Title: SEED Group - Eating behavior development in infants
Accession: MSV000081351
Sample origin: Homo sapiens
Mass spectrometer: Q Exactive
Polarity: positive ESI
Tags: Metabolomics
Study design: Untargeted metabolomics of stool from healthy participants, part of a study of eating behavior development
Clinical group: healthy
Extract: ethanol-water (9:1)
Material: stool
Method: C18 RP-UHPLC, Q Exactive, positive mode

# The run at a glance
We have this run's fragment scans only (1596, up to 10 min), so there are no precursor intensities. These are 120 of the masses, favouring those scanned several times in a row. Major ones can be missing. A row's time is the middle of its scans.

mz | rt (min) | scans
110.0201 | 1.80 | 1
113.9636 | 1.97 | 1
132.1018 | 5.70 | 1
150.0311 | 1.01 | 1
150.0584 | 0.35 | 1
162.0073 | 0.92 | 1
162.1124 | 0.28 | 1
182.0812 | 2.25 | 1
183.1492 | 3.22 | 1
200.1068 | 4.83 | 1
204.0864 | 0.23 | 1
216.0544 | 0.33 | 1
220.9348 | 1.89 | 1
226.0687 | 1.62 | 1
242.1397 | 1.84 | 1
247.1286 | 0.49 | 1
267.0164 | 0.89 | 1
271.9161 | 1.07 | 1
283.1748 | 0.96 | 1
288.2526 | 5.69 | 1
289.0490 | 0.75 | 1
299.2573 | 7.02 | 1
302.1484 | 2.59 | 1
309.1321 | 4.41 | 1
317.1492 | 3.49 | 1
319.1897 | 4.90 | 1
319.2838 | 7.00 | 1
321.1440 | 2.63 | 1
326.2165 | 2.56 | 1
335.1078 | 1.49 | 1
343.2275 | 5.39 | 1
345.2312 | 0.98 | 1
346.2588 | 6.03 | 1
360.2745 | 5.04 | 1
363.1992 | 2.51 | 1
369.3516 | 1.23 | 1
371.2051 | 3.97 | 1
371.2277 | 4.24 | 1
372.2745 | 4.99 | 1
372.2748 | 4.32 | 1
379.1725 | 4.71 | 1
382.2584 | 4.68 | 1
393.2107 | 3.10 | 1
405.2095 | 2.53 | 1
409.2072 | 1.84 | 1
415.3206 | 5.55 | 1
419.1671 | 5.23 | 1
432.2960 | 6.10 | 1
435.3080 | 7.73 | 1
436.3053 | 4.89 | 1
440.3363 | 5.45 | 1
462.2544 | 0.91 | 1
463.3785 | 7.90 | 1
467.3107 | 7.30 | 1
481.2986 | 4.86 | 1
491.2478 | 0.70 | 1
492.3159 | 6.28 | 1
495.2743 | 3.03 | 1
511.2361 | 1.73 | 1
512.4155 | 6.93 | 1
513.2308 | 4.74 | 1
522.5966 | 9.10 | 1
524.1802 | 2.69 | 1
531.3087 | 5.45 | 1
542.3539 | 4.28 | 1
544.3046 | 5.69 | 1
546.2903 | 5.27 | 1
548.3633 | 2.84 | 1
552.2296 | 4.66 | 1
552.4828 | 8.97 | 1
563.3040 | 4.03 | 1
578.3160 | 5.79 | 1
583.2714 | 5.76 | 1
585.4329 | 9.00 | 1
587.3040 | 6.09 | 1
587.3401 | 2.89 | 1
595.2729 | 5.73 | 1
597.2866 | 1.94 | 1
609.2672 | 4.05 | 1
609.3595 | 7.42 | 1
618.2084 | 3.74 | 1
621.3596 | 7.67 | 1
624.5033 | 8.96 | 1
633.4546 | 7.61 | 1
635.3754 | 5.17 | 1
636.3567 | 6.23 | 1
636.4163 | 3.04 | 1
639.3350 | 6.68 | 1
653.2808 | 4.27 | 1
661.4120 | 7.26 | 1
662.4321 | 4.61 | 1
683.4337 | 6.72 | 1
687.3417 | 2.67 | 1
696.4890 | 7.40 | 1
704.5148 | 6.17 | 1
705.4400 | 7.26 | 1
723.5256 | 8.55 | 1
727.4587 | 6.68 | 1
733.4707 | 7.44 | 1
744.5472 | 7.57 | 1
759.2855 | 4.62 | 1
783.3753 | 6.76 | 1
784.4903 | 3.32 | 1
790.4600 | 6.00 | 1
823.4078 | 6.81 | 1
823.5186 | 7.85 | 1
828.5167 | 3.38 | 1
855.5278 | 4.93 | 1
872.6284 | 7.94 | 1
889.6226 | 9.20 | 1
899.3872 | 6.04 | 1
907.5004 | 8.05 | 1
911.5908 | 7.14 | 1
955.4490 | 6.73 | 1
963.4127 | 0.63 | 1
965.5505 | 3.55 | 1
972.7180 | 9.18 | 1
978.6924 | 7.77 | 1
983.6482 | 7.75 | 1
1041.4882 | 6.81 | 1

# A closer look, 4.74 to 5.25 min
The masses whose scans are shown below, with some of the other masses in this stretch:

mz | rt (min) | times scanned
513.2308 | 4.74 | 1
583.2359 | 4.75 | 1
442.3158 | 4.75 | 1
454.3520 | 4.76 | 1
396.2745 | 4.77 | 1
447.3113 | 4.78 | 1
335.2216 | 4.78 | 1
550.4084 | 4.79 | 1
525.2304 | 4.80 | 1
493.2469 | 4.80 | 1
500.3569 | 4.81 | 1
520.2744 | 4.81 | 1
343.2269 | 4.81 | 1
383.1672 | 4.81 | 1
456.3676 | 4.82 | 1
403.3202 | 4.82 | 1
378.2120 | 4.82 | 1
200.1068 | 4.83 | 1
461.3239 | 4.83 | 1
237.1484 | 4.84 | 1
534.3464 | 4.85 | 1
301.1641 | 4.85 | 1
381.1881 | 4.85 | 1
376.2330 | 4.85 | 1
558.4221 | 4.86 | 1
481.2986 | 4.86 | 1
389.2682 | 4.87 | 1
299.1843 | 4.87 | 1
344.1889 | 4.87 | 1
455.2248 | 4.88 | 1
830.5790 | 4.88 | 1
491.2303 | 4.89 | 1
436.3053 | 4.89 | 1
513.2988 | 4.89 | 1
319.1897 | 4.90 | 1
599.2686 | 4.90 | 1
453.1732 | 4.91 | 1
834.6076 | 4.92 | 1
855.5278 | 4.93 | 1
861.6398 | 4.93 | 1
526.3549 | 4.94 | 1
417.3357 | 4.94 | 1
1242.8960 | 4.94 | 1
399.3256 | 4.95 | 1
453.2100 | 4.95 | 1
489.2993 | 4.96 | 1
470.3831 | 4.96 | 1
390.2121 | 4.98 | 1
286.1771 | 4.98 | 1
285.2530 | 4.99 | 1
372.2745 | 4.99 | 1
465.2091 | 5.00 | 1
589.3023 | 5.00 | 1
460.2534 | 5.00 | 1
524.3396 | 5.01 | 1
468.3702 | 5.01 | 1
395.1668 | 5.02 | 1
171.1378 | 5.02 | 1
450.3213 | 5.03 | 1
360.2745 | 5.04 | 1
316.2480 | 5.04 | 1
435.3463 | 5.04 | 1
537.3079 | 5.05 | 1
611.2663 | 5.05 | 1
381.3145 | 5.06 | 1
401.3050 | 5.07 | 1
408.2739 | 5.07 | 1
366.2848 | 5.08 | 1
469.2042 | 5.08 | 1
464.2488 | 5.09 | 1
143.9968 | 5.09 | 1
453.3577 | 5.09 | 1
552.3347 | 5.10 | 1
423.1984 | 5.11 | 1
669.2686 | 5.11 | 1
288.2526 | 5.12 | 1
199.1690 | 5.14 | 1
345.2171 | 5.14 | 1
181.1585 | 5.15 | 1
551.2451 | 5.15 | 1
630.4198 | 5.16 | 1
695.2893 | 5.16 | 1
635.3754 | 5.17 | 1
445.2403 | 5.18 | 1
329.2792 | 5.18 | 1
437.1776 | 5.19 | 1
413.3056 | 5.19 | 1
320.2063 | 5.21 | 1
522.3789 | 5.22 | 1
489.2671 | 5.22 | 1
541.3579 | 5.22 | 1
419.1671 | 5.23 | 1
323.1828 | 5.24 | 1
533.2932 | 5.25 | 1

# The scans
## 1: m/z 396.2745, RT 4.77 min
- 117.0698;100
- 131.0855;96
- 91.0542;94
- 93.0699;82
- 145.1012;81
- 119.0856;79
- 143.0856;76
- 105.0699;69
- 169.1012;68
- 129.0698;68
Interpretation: C22H38NO5+; most likely C22H34O5 as [M+NH4]+. No structure assigned.
Peak assignments: m/z 169.1012 C13H13+; m/z 145.1012 C11H13+; m/z 143.0856 C11H11+; m/z 131.0855 C10H11+; m/z 129.0698 C10H9+; m/z 119.0856 C9H11+; m/z 117.0698 C9H9+; m/z 105.0699 C8H9+; m/z 93.0699 C7H9+; m/z 91.0542 C7H7+

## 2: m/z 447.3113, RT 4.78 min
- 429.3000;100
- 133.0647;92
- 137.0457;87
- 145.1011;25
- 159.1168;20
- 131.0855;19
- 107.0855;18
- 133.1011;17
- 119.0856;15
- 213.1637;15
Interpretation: Tentative composition C27H43O5+.
Peak assignments: m/z 429.3000 C27H41O4+ loss of H2O; m/z 213.1637 C16H21+; m/z 159.1168 C12H15+; m/z 145.1011 C11H13+; m/z 133.0647 C9H9O+; m/z 131.0855 C10H11+; m/z 119.0856 C9H11+; m/z 107.0855 C8H11+

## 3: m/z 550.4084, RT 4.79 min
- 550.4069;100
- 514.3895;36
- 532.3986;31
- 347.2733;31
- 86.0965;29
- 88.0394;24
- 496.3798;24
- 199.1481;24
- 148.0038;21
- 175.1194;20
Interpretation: Tentative composition C32H56NO6+.
Peak assignments: m/z 550.4069 precursor; m/z 532.3986 C32H54NO5+ loss of H2O; m/z 514.3895 C32H52NO4+ loss of 2 H2O; m/z 496.3798 C32H50NO3+ loss of 3 H2O; m/z 199.1481 C15H19+; m/z 88.0394 C3H6NO2+; m/z 86.0965 C5H12N+

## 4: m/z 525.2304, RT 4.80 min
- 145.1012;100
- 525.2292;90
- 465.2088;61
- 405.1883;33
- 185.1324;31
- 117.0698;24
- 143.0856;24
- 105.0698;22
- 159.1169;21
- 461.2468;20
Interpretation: C24H38NaO11+; most likely C24H38O11 as [M+Na]+. No structure assigned.
Peak assignments: m/z 525.2292 precursor; m/z 465.2088 C22H34NaO9+ loss of C2H4O2; m/z 405.1883 C20H30NaO7+ loss of C4H8O4; m/z 185.1324 C14H17+; m/z 159.1169 C12H15+; m/z 145.1012 C11H13+; m/z 143.0856 C11H11+; m/z 117.0698 C9H9+; m/z 105.0698 C8H9+

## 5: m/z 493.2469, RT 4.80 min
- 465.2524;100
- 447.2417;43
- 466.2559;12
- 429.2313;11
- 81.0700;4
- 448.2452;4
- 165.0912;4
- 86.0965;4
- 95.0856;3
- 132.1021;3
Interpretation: Neutral losses: CO to 465.2524, CH2O2 to 447.2417, CH2O2 + H2O to 429.2313. Tentative formulas, best first: C32H33N2O3+ 0.34. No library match.

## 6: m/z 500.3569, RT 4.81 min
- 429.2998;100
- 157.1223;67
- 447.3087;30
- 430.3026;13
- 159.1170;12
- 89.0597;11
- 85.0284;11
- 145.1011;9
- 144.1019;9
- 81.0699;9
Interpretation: Composition C27H50NO7+; not identified further. Class: Steroids and steroid derivatives.
Peak assignments: m/z 447.3087 C27H43O5+ loss of 2 H2O + NH3; m/z 429.2998 C27H41O4+; m/z 159.1170 C12H15+; m/z 157.1223 C9H17O2+; m/z 145.1011 C11H13+; m/z 85.0284 C4H5O2+; m/z 81.0699 C6H9+

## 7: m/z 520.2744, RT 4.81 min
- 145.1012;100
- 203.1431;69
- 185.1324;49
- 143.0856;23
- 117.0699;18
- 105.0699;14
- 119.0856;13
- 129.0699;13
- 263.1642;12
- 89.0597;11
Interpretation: Elutes with scan 4, and the two masses fit one molecule, C24H38O11, as [M+Na]+ there and [M+NH4]+ here. The ion is then C24H42NO11+.
Peak assignments: m/z 263.1642 C16H23O3+; m/z 203.1431 C14H19O+; m/z 185.1324 C14H17+; m/z 145.1012 C11H13+; m/z 143.0856 C11H11+; m/z 129.0699 C10H9+; m/z 119.0856 C9H11+; m/z 117.0699 C9H9+; m/z 105.0699 C8H9+; m/z 89.0597 C4H9O2+

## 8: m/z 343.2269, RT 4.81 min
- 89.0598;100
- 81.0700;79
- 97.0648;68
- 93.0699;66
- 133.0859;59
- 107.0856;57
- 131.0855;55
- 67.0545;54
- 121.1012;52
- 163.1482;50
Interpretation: Composition C22H31O3+; not identified further.
Peak assignments: m/z 163.1482 C12H19+ loss of C10H12O3; m/z 131.0855 C10H11+; m/z 121.1012 C9H13+; m/z 107.0856 C8H11+; m/z 97.0648 C6H9O+; m/z 93.0699 C7H9+; m/z 81.0700 C6H9+; m/z 67.0545 C5H7+
Candidates, with the chance of each: Iloprost, CC#CCC(C)C(O)C=CC1C(O)CC2CC(=CCCCC(=O)O)CC21 as [M+H-H2O]+ 0.28; CCC1OC1CC=CCC=CCC=CCC=CC=CC1CCC(=O)O1 as [M+H]+ 0.06; not listed 0.66

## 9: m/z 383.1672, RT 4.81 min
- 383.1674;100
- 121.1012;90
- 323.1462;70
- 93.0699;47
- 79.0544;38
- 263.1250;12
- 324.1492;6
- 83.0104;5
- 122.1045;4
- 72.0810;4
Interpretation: C17H28NaO8+; most likely C17H28O8 as [M+Na]+. No structure assigned. Class: Carboxylic acids and derivatives.
Peak assignments: m/z 383.1674 precursor; m/z 323.1462 C15H24NaO6+ loss of C2H4O2; m/z 263.1250 C13H20NaO4+ loss of C4H8O4; m/z 121.1012 C9H13+; m/z 93.0699 C7H9+; m/z 83.0104 C2H4NaO2+; m/z 79.0544 C6H7+
Candidates for C17H28O8 [M+Na]+, with the chance of each: 4,6,8-triacetyloxynonan-2-yl acetate, CC(=O)OC(C)CC(CC(CC(C)OC(C)=O)OC(C)=O)OC(C)=O 0.06; [(2R,3R,4R,5S)-3,4,5-triacetyloxynonan-2-yl] acetate, CCCCC(OC(C)=O)C(OC(C)=O)C(OC(C)=O)C(C)OC(C)=O 0.04; not listed 0.90

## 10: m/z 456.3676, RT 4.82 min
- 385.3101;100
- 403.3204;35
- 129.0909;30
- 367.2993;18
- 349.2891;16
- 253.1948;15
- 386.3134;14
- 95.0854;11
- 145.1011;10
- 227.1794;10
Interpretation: Tentatively CC(O)C(O)CCC(C)C1CCC2C3C(O)CC4CC(O)CCC4(C)C3CC(O)C12C or a related isomer (C26H46O5, [M+NH4]+). Class: Steroids and steroid derivatives.
Peak assignments: m/z 403.3204 C26H43O3+ loss of 2 H2O + NH3; m/z 385.3101 C26H41O2+; m/z 367.2993 C26H39O+; m/z 227.1794 C17H23+; m/z 145.1011 C11H13+; m/z 129.0909 C7H13O2+; m/z 95.0854 C7H11+
Candidates for C26H46O5 [M+NH4]+, with the chance of each: CC(O)C(O)CCC(C)C1CCC2C3C(O)CC4CC(O)CCC4(C)C3CC(O)C12C 0.22; CC(CCC(O)CCO)C1CCC2C3C(O)CC4CC(O)CCC4(C)C3CC(O)C12C 0.13; not listed 0.65

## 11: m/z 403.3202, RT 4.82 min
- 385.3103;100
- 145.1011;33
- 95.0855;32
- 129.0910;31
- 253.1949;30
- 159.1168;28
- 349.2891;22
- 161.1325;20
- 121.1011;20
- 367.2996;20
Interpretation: Elutes with scan 10, and the two masses fit one molecule, C26H46O5, as [M+NH4]+ there and [M+H-2H2O]+ here. The ion is then C26H43O3+.
Peak assignments: m/z 385.3103 C26H41O2+ loss of H2O; m/z 367.2996 C26H39O+ loss of 2 H2O; m/z 349.2891 C26H37+ loss of 3 H2O; m/z 161.1325 C12H17+; m/z 159.1168 C12H15+; m/z 145.1011 C11H13+; m/z 129.0910 C7H13O2+; m/z 121.1011 C9H13+; m/z 95.0855 C7H11+

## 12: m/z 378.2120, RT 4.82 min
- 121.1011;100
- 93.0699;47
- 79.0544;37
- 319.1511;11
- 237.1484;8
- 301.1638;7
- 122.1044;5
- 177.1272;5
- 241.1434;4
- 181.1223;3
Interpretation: Appears at about the same time as scan 9, and together they fit one molecule, C17H28O8, as [M+Na]+ there and [M+NH4]+ here. So this ion is probably C17H32NO8+.
Peak assignments: m/z 301.1638 C15H25O6+ loss of C2H7NO2; m/z 237.1484 C14H21O3+; m/z 177.1272 C12H17O+; m/z 121.1011 C9H13+; m/z 93.0699 C7H9+; m/z 79.0544 C6H7+
Candidates for C17H28O8 [M+NH4]+, with the chance of each: 4,6,8-triacetyloxynonan-2-yl acetate, CC(=O)OC(C)CC(CC(CC(C)OC(C)=O)OC(C)=O)OC(C)=O 0.21; [5-acetyloxy-3,3-bis(2-acetyloxyethyl)pentyl] acetate, CC(=O)OCCC(CCOC(C)=O)(CCOC(C)=O)CCOC(C)=O 0.14; [(2R,3R,4R,5S)-3,4,5-triacetyloxynonan-2-yl] acetate, CCCCC(OC(C)=O)C(OC(C)=O)C(OC(C)=O)C(C)OC(C)=O 0.06; not listed 0.59

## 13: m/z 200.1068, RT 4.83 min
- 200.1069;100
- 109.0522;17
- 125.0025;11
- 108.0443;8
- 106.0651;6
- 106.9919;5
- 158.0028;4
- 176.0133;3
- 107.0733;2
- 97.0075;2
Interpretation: C13H14NO+; most likely C13H13NO as [M+H]+. No structure assigned. Class: Benzene and substituted derivatives.
Peak assignments: m/z 200.1069 precursor; m/z 109.0522 C6H7NO+•; m/z 108.0443 C6H6NO+ loss of C7H8; m/z 107.0733 C7H9N+•; m/z 106.0651 C7H8N+ loss of C6H6O

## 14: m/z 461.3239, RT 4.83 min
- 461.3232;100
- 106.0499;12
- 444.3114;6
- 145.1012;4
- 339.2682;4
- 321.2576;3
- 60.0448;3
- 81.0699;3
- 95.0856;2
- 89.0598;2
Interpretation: Appears at about the same time as scan 10, and the two masses fit one molecule, C26H46O5, as [M+NH4]+ there and [M+Na]+ here. Without that clue: Fragments with one fitting formula: 145.1012 C11H13+, 106.0499 C3H8NO3+, 95.0856 C7H11+, 89.0598 C4H9O2+, 81.0699 C6H9+, 60.0448 C2H6NO+. Often a marker: 89.0598 (polyethylene glycol unit); isomers are possible. No confident formula. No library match.

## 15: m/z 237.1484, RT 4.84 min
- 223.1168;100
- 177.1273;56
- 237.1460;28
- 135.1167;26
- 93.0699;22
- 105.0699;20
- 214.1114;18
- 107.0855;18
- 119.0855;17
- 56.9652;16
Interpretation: Composition C14H21O3+; not identified further.
Peak assignments: m/z 237.1460 precursor; m/z 177.1273 C12H17O+ loss of C2H4O2; m/z 135.1167 C10H15+ loss of C4H6O3; m/z 119.0855 C9H11+ loss of C5H10O3; m/z 107.0855 C8H11+ loss of C6H10O3; m/z 105.0699 C8H9+ loss of C6H12O3; m/z 93.0699 C7H9+ loss of C7H12O3

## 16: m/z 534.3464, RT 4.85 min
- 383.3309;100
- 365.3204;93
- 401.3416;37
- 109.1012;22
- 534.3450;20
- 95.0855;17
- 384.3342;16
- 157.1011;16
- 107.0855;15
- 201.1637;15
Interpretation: Tentative composition C27H52NO7S+. This scan alone may not settle the call.

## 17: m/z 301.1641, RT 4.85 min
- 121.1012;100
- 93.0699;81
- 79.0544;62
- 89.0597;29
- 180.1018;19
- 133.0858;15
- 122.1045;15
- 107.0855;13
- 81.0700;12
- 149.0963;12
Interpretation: C15H25O6+; most likely C15H24O6 as [M+H]+. No structure assigned.
Peak assignments: m/z 149.0963 C10H13O+ loss of C5H12O5; m/z 121.1012 C9H13+ loss of C6H12O6; m/z 107.0855 C8H11+ loss of C7H14O6; m/z 93.0699 C7H9+; m/z 89.0597 C4H9O2+; m/z 81.0700 C6H9+; m/z 79.0544 C6H7+

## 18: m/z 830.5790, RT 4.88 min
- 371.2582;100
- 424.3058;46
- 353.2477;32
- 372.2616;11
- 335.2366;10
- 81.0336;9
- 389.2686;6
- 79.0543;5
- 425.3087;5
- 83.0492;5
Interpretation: C48H80NO10+; most likely C24H38O5 as [2M+NH4]+. No structure assigned. This ion alone may not settle the call.
Peak assignments: m/z 424.3058 C24H42NO5+; m/z 389.2686 C24H37O4+; m/z 371.2582 C24H35O3+; m/z 353.2477 C24H33O2+; m/z 335.2366 C24H31O+; m/z 83.0492 C5H7O+; m/z 81.0336 C5H5O+; m/z 79.0543 C6H7+

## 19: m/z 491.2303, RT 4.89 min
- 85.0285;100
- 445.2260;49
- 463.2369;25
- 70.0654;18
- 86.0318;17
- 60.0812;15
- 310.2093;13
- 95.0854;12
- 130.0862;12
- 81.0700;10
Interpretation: Neutral losses: CO to 463.2369, CH2O2 to 445.2260. Fragments with one fitting formula: 130.0862 C6H12NO2+, 95.0854 C7H11+, 85.0285 C4H5O2+, 81.0700 C6H9+, 70.0654 C4H8N+, 60.0812 C3H10N+. Often a marker: 85.0285 (the acylcarnitine marker), 70.0654 (proline immonium); isomers are possible. Tentative formulas, best first: C25H36N2O6P+ 0.11. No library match.

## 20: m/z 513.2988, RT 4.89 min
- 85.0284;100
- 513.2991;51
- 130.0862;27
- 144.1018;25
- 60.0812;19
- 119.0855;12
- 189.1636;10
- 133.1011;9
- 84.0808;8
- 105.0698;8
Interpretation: Tentative formulas, best first: C26H45N2O6S+ 0.50. If C26H45N2O6S+: fragments: 189.1636 C14H21+, 144.1018 C7H14NO2+, 130.0862 C6H12NO2+, 119.0855 C9H11+, 105.0698 C8H9+, 85.0284 C4H5O2+, 84.0808 C5H10N+, 60.0812 C3H10N+. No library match.

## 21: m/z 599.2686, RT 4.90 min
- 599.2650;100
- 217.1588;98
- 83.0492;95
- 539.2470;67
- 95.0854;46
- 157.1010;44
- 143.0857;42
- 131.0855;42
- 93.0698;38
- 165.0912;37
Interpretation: Neutral losses: C2H4O2 to 539.2470. Fragments with one fitting formula: 157.1010 C12H13+, 143.0857 C11H11+, 131.0855 C10H11+, 95.0854 C7H11+, 93.0698 C7H9+, 83.0492 C5H7O+. No confident formula. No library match.

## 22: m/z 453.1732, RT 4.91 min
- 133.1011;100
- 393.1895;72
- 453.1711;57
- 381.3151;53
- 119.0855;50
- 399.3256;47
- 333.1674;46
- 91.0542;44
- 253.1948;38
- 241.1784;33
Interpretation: C20H30NaO10+; most likely C20H30O10 as [M+Na]+. No structure assigned. This scan alone may not settle the call.
Peak assignments: m/z 453.1711 precursor; m/z 333.1674 C17H26NaO5+ loss of C3H4O5; m/z 241.1784 C12H26NaO3+; m/z 119.0855 C9H11+; m/z 91.0542 C7H7+
Candidates for C20H30O10 [M+Na]+, with the chance of each: CC(=O)OC(C)CC(CC(CC1CC(OC(C)=O)CC(=O)O1)OC(C)=O)OC(C)=O 0.16; CC(=O)OCC1C(COC(C)=O)C(COC(C)=O)C(COC(C)=O)C1COC(C)=O 0.03; not listed 0.81

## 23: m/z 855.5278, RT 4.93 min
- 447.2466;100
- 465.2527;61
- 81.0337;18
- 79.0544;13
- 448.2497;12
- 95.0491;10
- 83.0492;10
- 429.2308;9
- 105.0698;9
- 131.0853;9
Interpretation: Fragments with one fitting formula: 131.0853 C10H11+, 105.0698 C8H9+, 95.0491 C6H7O+, 83.0492 C5H7O+, 81.0337 C5H5O+, 79.0544 C6H7+. No confident formula. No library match.

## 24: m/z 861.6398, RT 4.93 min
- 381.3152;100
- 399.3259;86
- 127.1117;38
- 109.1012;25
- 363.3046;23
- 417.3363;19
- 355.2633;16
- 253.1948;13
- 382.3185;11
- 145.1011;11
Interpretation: Fragments with one fitting formula: 145.1011 C11H13+, 127.1117 C8H15O+, 109.1012 C8H13+. No confident formula. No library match.

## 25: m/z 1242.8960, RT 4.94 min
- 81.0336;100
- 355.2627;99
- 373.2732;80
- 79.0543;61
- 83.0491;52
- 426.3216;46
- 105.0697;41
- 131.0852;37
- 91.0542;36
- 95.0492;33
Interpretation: Fragments with one fitting formula: 131.0852 C10H11+, 105.0697 C8H9+, 95.0492 C6H7O+, 91.0542 C7H7+, 83.0491 C5H7O+, 81.0336 C5H5O+, 79.0543 C6H7+. Often a marker: 91.0542 (benzyl or tropylium); isomers are possible. No confident formula. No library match.

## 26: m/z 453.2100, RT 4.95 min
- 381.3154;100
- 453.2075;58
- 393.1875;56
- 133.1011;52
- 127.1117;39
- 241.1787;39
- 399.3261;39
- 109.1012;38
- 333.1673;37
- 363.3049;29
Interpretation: C21H34NaO9+; most likely C21H34O9 as [M+Na]+. No structure assigned.
Peak assignments: m/z 453.2075 precursor; m/z 393.1875 C19H30NaO7+ loss of C2H4O2; m/z 333.1673 C17H26NaO5+ loss of C4H8O4; m/z 241.1787 C14H25O3+; m/z 127.1117 C8H15O+; m/z 109.1012 C8H13+

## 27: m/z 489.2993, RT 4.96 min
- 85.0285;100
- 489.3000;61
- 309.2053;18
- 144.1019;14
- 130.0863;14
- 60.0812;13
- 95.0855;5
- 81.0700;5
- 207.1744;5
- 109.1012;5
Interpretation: Fragments with one fitting formula: 144.1019 C7H14NO2+, 130.0863 C6H12NO2+, 95.0855 C7H11+, 85.0285 C4H5O2+, 81.0700 C6H9+, 60.0812 C3H10N+. Often a marker: 85.0285 (the acylcarnitine marker); isomers are possible. Tentative formulas, best first: C24H45N2O6S+ 0.33. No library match.

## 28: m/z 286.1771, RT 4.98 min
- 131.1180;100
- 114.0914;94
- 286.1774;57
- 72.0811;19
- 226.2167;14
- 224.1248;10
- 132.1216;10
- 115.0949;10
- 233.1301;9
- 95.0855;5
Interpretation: Composition C16H25NNaO2+; not identified further. This ion alone may not settle the call.

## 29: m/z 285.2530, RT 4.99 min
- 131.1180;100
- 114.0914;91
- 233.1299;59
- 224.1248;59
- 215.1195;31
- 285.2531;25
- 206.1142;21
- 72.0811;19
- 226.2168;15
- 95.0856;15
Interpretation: C16H33N2O2+; most likely C16H32N2O2 as [M+H]+. No structure assigned.
Peak assignments: m/z 285.2531 precursor; m/z 226.2168 C14H28NO+ loss of C2H5NO; m/z 131.1180 C6H15N2O+ loss of C10H18O; m/z 114.0914 C6H12NO+ loss of C10H21NO; m/z 95.0856 C7H11+ loss of C9H22N2O2; m/z 72.0811 C4H10N+
Candidates for C16H32N2O2 [M+H]+, with the chance of each: CCCCCCCCCC(=O)NCCCCNC(C)=O (in silico) 0.20; not listed 0.80

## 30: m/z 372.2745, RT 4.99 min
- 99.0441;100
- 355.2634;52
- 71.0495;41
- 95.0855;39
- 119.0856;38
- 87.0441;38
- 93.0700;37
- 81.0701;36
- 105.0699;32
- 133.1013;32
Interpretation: C20H38NO5+; most likely C20H34O5 as [M+NH4]+. No structure assigned.
Peak assignments: m/z 119.0856 C9H11+; m/z 105.0699 C8H9+; m/z 99.0441 C5H7O2+; m/z 95.0855 C7H11+; m/z 93.0700 C7H9+; m/z 87.0441 C4H7O2+; m/z 81.0701 C6H9+; m/z 71.0495 C4H7O+

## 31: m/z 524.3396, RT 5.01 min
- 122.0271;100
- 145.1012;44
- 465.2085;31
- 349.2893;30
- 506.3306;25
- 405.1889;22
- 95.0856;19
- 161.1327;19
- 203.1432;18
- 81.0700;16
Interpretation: C29H50NO5S+; most likely C29H49NO5S as [M+H]+. No structure assigned. Class: Steroids and steroid derivatives.
Peak assignments: m/z 506.3306 C29H48NO4S+ loss of H2O; m/z 349.2893 C26H37+; m/z 203.1432 C14H19O+; m/z 161.1327 C12H17+; m/z 145.1012 C11H13+; m/z 122.0271 C3H8NO2S+; m/z 95.0856 C7H11+; m/z 81.0700 C6H9+

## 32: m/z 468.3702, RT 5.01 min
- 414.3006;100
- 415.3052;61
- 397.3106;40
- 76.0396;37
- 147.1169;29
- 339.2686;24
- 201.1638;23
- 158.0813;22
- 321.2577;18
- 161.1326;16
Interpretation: Tentative composition C27H50NO5+. Class: Steroids and steroid derivatives. This scan alone may not settle the call.
Peak assignments: m/z 397.3106 C27H41O2+; m/z 339.2686 C24H35O+; m/z 321.2577 C24H33+; m/z 201.1638 C15H21+; m/z 161.1326 C12H17+; m/z 158.0813 C7H12NO3+; m/z 147.1169 C11H15+

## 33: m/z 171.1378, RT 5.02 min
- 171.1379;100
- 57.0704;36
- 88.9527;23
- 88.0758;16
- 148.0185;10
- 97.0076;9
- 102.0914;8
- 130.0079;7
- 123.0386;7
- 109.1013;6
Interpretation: Composition C10H19O2+; not identified further.

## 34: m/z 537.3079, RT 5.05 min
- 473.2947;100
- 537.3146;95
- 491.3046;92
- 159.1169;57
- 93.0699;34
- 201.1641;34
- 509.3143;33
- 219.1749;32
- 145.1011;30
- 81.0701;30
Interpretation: Neutral losses: CO to 509.3143, CH2O2 to 491.3046. Fragments with one fitting formula: 159.1169 C12H15+, 145.1011 C11H13+, 93.0699 C7H9+, 81.0701 C6H9+. Tentative formulas, best first: C26H49O9S+ 0.12; C28H46N2O6P+ 0.09. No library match.

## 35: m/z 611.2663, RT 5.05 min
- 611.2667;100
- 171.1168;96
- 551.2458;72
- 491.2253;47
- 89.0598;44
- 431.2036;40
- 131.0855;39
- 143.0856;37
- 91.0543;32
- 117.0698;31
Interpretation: Tentative composition C28H44NaO13+.
Peak assignments: m/z 611.2667 precursor; m/z 551.2458 C26H40NaO11+ loss of C2H4O2; m/z 431.2036 C22H32NaO7+ loss of C6H12O6; m/z 171.1168 C13H15+; m/z 143.0856 C11H11+; m/z 131.0855 C10H11+; m/z 117.0698 C9H9+; m/z 91.0543 C7H7+; m/z 89.0598 C4H9O2+

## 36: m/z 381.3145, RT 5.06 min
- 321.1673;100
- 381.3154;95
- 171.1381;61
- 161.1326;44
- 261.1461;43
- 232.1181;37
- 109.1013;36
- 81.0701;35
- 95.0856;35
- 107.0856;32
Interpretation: C27H41O+; most likely C27H44O3 as [M+H-2H2O]+. No structure assigned. Class: Steroids and steroid derivatives. This scan alone may not settle the call.
Peak assignments: m/z 381.3154 precursor; m/z 161.1326 C12H17+; m/z 109.1013 C8H13+; m/z 107.0856 C8H11+; m/z 95.0856 C7H11+; m/z 81.0701 C6H9+
Candidates, with the chance of each: Secalciferol, C=C1CCC(O)CC1=CC=C1CCCC2(C)C1CCC2C(C)CCC(O)C(C)(C)O as [M+H-2H2O]+ 0.17; C=C(C)C=CC=C(C)C1=CCC2C3CCC4CC(O)CCC4(C)C3CCC12C as [M+H]+ 0.06; 24-keto-25dehydrocholesterol, C=C(C)C(=O)CCC(C)C1CCC2C3CC=C4CC(O)CCC4(C)C3CCC12C as [M+H-H2O]+ 0.05; C=C(C)C(CCC(C)C1CCC2C3CC=C4CC(O)CCC4(C)C3CCC12C)OO as [M+H-2H2O]+ 0.04; not listed 0.68

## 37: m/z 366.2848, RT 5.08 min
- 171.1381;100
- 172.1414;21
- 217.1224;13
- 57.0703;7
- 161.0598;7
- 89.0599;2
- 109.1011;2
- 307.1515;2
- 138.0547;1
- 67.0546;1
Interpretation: [M+NH4]+ of C18H36O6, probably 2-[2-[2-(2-ethoxyethoxy)ethoxy]ethoxy]ethyl octanoate, CCCCCCCC(=O)OCCOCCOCCOCCOCC. Class: Fatty Acyls.
Peak assignments: m/z 171.1381 C10H19O2+ (piece *CCOC(=O)CCCCCCC); m/z 57.0703 C4H9+ (piece *CCCC)
Candidates for C18H36O6 [M+NH4]+, with the chance of each: 2-[2-[2-(2-ethoxyethoxy)ethoxy]ethoxy]ethyl octanoate, CCCCCCCC(=O)OCCOCCOCCOCCOCC 0.73; not listed 0.27

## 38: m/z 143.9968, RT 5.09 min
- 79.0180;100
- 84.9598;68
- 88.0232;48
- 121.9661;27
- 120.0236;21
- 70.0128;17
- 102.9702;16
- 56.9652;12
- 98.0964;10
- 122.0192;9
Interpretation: Fragments with one fitting formula: 79.0180 C5H3O+. No confident formula. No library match.

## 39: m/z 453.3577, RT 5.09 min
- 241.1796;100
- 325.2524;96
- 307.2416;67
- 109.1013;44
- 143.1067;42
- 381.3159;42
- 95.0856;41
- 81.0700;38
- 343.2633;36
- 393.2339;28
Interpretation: C27H49O5+; most likely C27H48O5 as [M+H]+. No structure assigned.
Peak assignments: m/z 381.3159 C27H41O+; m/z 241.1796 C14H25O3+; m/z 143.1067 C8H15O2+; m/z 109.1013 C8H13+; m/z 95.0856 C7H11+; m/z 81.0700 C6H9+
Candidates for C27H48O5 [M+H]+, with the chance of each: 5b-Cholestane-3a,7a,12a,23R,25-pentol, CC(CC(O)CC(C)(C)O)C1CCC2C3C(O)CC4CC(O)CCC4(C)C3CC(O)C12C 0.49; not listed 0.51

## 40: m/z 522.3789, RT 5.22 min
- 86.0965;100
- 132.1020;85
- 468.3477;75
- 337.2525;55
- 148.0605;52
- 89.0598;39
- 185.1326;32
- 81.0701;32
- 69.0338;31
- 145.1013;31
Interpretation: [M+H]+ of C30H51NO6; probably Leucocholic acid, CC(C)CC(NC(=O)CCC(C)C1CCC2C3C(O)CC4CC(O)CCC4(C)C3CC(O)C12C)C(=O)O or a near isomer. Class: Steroids and steroid derivatives.
Peak assignments: m/z 468.3477 C30H46NO3+ loss of 3 H2O; m/z 185.1326 C14H17+; m/z 148.0605 C5H10NO4+; m/z 145.1013 C11H13+; m/z 132.1020 C6H14NO2+; m/z 86.0965 C5H12N+; m/z 81.0701 C6H9+; m/z 69.0338 C4H5O+

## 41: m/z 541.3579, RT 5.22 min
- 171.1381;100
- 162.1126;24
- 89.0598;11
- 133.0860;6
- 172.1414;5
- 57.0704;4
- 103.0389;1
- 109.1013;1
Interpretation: [M+H]+ of C26H52O11; best candidate, uncertain: CCCCCCCC(=O)OCCOCCOCCOCCOCCOCCOCCOCCOCCO. Class: Fatty Acyls.
Peak assignments: m/z 171.1381 C10H19O2+; m/z 89.0598 C4H9O2+
Candidates for C26H52O11 [M+H]+, with the chance of each: CCCCCCCC(=O)OCCOCCOCCOCCOCCOCCOCCOCCOCCO 0.61; not listed 0.39

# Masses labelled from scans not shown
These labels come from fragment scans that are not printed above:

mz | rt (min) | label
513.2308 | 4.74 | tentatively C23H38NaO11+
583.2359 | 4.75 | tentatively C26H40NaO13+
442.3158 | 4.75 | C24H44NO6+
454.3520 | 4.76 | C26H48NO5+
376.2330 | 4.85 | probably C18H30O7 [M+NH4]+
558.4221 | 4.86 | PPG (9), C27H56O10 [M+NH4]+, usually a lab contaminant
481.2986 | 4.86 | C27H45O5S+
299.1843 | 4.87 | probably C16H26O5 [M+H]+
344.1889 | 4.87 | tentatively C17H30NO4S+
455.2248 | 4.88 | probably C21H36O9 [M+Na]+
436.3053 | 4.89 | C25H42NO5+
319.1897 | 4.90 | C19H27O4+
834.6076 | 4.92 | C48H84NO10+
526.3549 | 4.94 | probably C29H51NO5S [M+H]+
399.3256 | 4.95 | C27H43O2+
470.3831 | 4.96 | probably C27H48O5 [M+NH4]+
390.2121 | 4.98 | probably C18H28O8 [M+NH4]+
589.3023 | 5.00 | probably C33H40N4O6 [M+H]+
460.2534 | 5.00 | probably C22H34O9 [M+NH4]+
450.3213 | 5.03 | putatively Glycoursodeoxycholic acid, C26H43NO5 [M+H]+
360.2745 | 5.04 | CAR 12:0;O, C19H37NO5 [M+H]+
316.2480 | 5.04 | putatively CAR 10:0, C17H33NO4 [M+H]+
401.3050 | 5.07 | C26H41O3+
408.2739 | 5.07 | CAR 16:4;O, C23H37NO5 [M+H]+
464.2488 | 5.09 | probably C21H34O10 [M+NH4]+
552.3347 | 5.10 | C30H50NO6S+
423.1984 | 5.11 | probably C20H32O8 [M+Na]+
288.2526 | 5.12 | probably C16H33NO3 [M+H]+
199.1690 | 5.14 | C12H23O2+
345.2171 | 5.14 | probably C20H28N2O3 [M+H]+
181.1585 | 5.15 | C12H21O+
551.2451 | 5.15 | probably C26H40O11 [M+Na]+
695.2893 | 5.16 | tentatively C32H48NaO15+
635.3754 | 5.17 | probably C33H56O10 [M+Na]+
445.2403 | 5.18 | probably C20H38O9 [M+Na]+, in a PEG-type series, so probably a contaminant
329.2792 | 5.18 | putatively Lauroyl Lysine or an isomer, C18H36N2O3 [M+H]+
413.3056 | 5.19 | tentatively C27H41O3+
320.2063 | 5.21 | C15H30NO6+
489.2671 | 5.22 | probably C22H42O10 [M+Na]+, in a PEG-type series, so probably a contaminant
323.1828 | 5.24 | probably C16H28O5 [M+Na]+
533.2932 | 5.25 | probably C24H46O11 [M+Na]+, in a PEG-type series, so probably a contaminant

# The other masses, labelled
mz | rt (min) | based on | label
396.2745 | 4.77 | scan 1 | probably C22H34O5 [M+NH4]+
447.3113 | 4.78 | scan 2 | tentatively C27H43O5+
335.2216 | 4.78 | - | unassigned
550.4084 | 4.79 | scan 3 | tentatively C32H56NO6+
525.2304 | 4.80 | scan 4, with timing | probably [M+Na]+ of the molecule that gives 520.2744 (C24H38O11)
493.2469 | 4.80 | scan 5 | unassigned
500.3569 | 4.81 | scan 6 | C27H50NO7+
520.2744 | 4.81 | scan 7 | probably C24H38O11 [M+NH4]+
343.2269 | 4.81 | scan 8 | C22H31O3+
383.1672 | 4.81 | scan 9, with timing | probably [M+Na]+ of the molecule that gives 378.2120 (C17H28O8)
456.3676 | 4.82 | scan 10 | tentatively CC(O)C(O)CCC(C)C1CCC2C3C(O)CC4CC(O)CCC4(C)C3CC(O)C12C or an isomer, C26H46O5 [M+NH4]+
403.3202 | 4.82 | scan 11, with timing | probably [M+H-2H2O]+ of the molecule that gives 456.3676 (C26H46O5)
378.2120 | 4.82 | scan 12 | probably C17H28O8 [M+NH4]+
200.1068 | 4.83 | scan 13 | probably C13H13NO [M+H]+
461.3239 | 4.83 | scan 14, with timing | probably [M+Na]+ of the molecule that gives 456.3676 (C26H46O5)
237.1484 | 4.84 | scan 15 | C14H21O3+
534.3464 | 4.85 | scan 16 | tentatively C27H52NO7S+
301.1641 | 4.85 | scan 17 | probably C15H24O6 [M+H]+
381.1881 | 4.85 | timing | probably [M+Na]+ of the molecule that gives 376.2330 (C18H30O7)
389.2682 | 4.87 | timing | probably [M+H-H2O]+ of the molecule that gives 830.5790 (C24H38O5)
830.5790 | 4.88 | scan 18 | probably C24H38O5 [2M+NH4]+
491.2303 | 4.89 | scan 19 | unassigned
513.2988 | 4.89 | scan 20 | unassigned
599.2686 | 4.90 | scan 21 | unassigned
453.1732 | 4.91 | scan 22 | probably C20H30O10 [M+Na]+
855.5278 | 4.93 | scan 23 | unassigned
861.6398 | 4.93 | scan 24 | unassigned
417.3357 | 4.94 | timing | probably [M+H-2H2O]+ of the molecule that gives 470.3831 (C27H48O5)
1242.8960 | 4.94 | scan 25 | unassigned
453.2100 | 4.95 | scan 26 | probably C21H34O9 [M+Na]+
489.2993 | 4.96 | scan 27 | unassigned
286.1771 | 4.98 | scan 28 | probably C16H25NNaO2+
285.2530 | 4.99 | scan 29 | probably C16H32N2O2 [M+H]+
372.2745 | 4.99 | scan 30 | probably C20H34O5 [M+NH4]+
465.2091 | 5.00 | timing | probably [M+Na]+ of the molecule that gives 460.2534 (C22H34O9)
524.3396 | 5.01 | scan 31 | probably C29H49NO5S [M+H]+
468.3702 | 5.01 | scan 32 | tentatively C27H50NO5+
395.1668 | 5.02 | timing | probably [M+Na]+ of the molecule that gives 390.2121 (C18H28O8)
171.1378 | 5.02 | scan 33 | probably C10H19O2+
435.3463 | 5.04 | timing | probably [M+H-H2O]+ of the molecule that gives 470.3831 (C27H48O5)
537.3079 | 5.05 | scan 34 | unassigned
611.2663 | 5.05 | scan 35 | tentatively C28H44NaO13+
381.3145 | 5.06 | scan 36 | probably C27H44O3 [M+H-2H2O]+
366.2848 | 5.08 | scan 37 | likely 2-[2-[2-(2-ethoxyethoxy)ethoxy]ethoxy]ethyl octanoate, C18H36O6 [M+NH4]+, usually a lab contaminant
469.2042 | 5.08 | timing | probably [M+Na]+ of the molecule that gives 464.2488 (C21H34O10)
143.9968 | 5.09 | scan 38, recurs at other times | unassigned (perhaps background, or a peak's tail)
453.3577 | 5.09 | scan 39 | probably C27H48O5 [M+H]+
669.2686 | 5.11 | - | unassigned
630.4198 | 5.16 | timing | probably [M+NH4]+ of the molecule that gives 635.3754 (C33H56O10)
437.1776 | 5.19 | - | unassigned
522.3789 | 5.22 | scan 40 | likely Leucocholic acid or an isomer, C30H51NO6 [M+H]+
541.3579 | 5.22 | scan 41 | tentatively CCCCCCCC(=O)OCCOCCOCCOCCOCCOCCOCCOCCOCCO, C26H52O11 [M+H]+, usually a lab contaminant
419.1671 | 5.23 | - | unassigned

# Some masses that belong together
- At 4.81 min, 2 masses probably come from one molecule, C24H38O11: 520.2744 [M+NH4]+ and 525.2304 [M+Na]+.
- At 4.82 min, 3 masses probably come from one molecule, tentatively CC(O)C(O)CCC(C)C1CCC2C3C(O)CC4CC(O)CCC4(C)C3CC(O)C12C or an isomer (C26H46O5): 456.3676 [M+NH4]+, 461.3239 [M+Na]+ and 403.3202 [M+H-2H2O]+.
- At 4.82 min, 2 masses probably come from one molecule, C17H28O8: 378.2120 [M+NH4]+ and 383.1672 [M+Na]+.
- At 4.85 min, 2 masses probably come from one molecule, C18H30O7: 376.2330 [M+NH4]+ and 381.1881 [M+Na]+.
- At 4.88 min, 2 masses probably come from one molecule, C24H38O5: 830.5790 [2M+NH4]+ and 389.2682 [M+H-H2O]+.
- At 4.96 min, 3 masses probably come from one molecule, C27H48O5: 470.3831 [M+NH4]+, 435.3463 [M+H-H2O]+ and 417.3357 [M+H-2H2O]+.
- At 4.98 min, 2 masses probably come from one molecule, C18H28O8: 390.2121 [M+NH4]+ and 395.1668 [M+Na]+.
- At 5.00 min, 2 masses probably come from one molecule, C22H34O9: 460.2534 [M+NH4]+ and 465.2091 [M+Na]+.
- At 5.09 min, 2 masses probably come from one molecule, C21H34O10: 464.2488 [M+NH4]+ and 469.2042 [M+Na]+.
- At 5.17 min, 2 masses probably come from one molecule, C33H56O10: 635.3754 [M+Na]+ and 630.4198 [M+NH4]+.